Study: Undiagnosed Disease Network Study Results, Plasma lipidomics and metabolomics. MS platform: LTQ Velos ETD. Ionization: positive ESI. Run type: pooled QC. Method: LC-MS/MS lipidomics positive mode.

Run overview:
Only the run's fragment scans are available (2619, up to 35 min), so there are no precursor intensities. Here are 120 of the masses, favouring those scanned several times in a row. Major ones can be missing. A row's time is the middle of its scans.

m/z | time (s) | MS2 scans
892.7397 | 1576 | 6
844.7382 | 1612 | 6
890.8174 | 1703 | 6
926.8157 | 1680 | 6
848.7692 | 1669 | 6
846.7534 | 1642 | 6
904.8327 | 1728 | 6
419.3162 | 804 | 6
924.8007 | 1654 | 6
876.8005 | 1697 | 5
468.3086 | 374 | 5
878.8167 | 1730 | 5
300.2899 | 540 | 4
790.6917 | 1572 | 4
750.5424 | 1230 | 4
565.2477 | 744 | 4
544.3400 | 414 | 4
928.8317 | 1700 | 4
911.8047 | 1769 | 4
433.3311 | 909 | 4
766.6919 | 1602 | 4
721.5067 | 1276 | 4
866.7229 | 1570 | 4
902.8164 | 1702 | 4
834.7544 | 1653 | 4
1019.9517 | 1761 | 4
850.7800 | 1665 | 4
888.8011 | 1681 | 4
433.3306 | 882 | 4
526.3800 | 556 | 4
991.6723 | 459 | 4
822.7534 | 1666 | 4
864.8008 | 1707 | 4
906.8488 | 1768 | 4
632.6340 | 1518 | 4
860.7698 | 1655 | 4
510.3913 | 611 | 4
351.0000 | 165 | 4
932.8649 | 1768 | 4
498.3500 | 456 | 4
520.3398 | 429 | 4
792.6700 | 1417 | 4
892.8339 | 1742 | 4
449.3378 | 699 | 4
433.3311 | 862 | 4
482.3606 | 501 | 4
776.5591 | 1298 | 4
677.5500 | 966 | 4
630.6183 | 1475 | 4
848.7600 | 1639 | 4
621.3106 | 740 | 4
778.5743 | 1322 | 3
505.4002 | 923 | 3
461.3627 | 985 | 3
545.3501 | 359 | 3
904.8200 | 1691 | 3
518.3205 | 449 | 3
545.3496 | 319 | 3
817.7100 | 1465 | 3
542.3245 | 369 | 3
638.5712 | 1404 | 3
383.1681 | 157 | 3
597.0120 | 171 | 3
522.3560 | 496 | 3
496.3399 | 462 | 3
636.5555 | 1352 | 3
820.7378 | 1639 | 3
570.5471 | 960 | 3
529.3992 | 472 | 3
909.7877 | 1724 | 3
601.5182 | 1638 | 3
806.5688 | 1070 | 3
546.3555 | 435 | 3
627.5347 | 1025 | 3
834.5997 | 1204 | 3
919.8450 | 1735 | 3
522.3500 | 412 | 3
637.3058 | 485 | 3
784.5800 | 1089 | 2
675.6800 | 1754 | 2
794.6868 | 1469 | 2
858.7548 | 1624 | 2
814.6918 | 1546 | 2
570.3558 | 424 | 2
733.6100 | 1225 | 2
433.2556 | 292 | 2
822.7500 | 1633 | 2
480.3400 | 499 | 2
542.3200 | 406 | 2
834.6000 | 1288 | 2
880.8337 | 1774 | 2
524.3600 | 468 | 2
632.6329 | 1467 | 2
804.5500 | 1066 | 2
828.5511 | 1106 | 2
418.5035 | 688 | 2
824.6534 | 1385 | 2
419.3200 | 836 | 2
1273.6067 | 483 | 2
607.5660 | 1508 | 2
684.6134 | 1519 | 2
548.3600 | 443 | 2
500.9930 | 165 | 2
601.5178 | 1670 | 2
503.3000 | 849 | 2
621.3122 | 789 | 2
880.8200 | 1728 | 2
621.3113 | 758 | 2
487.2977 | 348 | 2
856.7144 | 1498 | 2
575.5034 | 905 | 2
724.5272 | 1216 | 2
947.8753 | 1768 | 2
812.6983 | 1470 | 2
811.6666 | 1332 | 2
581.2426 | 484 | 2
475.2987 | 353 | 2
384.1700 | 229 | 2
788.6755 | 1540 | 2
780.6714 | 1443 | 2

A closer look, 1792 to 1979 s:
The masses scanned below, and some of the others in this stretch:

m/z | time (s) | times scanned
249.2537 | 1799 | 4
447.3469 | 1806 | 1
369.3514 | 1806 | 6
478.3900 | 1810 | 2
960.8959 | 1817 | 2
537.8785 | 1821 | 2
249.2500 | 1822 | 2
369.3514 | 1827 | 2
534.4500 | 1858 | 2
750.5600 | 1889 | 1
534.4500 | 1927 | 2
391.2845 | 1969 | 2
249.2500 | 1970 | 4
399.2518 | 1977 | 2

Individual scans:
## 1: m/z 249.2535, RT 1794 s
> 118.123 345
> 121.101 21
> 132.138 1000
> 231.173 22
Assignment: Fragments with one fitting formula: 132.138 C7H18NO+, 118.123 C6H16NO+. Formula: undetermined. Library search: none.

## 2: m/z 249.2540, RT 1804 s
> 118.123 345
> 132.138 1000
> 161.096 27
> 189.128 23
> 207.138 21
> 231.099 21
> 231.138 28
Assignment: Fragments with one fitting formula: 132.138 C7H18NO+, 118.123 C6H16NO+. Formula: undetermined. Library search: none.

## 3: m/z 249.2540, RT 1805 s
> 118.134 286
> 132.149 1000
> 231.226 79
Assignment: Formula: undetermined. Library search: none.

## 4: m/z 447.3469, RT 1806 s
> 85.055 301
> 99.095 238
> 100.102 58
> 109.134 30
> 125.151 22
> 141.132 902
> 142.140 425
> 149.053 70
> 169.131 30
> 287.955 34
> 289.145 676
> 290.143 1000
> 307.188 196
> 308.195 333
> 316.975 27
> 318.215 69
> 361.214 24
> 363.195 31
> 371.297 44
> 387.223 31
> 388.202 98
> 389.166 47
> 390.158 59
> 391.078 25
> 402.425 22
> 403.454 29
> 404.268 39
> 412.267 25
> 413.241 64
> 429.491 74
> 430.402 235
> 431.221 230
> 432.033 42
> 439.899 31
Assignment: Best ion formula, uncertain: C28H47O4+. This scan alone may not settle the call. Some main peaks are unassigned, so the spectrum may be mixed.

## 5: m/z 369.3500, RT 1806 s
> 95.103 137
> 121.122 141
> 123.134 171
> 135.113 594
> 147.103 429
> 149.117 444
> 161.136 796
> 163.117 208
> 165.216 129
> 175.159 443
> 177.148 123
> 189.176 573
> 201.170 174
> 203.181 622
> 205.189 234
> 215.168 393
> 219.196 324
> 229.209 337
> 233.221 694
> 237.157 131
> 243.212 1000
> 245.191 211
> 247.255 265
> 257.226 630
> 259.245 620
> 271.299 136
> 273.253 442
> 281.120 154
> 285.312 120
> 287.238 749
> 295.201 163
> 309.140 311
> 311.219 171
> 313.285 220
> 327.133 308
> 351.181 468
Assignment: Best ion formula, uncertain: C27H45+. This scan alone may not settle the call.

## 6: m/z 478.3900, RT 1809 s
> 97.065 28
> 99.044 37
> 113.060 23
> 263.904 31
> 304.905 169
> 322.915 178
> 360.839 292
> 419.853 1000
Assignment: Best ion formula, uncertain: C29H52NO4+. This scan alone may not settle the call. Some main peaks are unassigned, so the spectrum may be mixed.

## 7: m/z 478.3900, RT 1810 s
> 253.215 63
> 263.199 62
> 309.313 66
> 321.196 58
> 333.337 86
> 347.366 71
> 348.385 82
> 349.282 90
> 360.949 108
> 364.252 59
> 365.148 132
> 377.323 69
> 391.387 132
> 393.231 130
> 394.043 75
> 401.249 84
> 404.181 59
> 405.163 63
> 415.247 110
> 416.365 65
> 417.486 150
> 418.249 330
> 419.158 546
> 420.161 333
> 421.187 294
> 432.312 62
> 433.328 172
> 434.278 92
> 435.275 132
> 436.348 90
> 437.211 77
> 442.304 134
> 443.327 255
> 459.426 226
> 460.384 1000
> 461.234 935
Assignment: Best ion formula, uncertain: C29H52NO4+. This scan alone may not settle the call.

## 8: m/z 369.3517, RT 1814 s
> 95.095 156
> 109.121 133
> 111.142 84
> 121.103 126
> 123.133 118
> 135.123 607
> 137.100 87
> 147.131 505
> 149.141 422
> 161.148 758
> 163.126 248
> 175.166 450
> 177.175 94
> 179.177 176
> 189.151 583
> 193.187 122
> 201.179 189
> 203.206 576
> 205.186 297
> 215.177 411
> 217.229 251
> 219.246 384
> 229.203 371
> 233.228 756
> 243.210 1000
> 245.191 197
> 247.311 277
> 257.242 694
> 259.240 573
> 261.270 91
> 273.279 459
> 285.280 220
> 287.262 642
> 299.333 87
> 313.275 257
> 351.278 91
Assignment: Best ion formula, uncertain: C27H45+. Some main peaks are unassigned, so the spectrum may be mixed.

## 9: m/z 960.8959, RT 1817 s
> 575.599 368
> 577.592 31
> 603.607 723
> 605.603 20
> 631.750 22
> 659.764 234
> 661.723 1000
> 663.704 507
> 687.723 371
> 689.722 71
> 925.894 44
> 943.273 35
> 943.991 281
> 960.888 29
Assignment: Best ion formula, uncertain: C61H118NO6+. (p = 0.77).
Peaks: m/z 603.607 C41H79O2+ | m/z 661.723 C46H93O+ | m/z 663.704 C45H91O2+ | m/z 960.888 C61H118NO6+ precursor

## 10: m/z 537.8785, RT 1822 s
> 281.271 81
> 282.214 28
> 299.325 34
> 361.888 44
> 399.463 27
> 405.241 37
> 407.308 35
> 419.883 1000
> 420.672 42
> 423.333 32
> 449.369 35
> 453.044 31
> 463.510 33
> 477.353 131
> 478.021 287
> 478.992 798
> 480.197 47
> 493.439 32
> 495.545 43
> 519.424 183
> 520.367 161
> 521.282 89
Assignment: Likely inorganic or metal-containing ion. This scan alone may not settle the call. (p = 0.78)

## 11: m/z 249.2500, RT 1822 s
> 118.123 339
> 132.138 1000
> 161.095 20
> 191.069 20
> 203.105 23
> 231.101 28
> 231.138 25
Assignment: Formula: undetermined. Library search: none.

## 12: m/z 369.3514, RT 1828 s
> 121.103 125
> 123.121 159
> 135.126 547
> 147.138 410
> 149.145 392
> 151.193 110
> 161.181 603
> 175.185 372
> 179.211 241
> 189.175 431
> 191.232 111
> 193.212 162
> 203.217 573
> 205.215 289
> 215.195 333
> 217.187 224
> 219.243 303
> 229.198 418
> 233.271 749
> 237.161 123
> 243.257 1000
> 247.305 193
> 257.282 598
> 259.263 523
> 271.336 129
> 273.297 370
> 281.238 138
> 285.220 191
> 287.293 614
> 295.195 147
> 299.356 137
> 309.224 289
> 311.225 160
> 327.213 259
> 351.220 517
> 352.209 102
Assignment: The ion is C27H45+. This scan alone may not settle the call.

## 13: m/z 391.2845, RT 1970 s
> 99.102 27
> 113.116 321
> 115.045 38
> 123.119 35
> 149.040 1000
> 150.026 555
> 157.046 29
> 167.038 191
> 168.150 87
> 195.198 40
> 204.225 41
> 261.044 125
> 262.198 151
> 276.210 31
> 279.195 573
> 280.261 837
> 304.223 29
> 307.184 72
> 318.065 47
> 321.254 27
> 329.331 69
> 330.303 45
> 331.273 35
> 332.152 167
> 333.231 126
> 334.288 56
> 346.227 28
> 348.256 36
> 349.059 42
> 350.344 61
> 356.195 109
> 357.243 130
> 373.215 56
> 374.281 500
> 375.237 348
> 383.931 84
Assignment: Best ion formula, uncertain: C24H39O4+.

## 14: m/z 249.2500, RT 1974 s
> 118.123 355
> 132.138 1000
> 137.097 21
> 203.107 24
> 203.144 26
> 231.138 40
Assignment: Formula: undetermined. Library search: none.

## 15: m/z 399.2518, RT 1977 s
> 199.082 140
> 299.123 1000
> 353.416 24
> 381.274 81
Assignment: The ion is C18H40O7P+. This scan alone may not settle the call.

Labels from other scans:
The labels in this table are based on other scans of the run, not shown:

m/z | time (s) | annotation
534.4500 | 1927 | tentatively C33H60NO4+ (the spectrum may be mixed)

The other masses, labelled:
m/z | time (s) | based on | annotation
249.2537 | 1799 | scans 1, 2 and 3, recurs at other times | not assigned (perhaps background, or a peak's tail)
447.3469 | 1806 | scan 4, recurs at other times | tentatively C28H47O4+ (the spectrum may be mixed) (perhaps background, or a peak's tail)
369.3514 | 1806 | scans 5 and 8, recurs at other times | tentatively C27H45+ (perhaps background, or a peak's tail)
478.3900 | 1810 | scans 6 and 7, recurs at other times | tentatively C29H52NO4+ (the spectrum may be mixed) (perhaps background, or a peak's tail)
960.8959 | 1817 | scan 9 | tentatively C61H118NO6+
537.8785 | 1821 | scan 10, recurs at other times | probably an inorganic or metal-containing ion (perhaps background, or a peak's tail)
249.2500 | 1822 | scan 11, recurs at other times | not assigned (perhaps background, or a peak's tail)
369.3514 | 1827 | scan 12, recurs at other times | probably C27H45+ (perhaps background, or a peak's tail)
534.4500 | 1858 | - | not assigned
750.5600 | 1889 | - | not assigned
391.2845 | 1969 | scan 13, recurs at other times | tentatively C24H39O4+ (perhaps background, or a peak's tail)
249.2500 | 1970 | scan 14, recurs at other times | not assigned (perhaps background, or a peak's tail)
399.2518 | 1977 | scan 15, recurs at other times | probably C18H40O7P+ (perhaps background, or a peak's tail)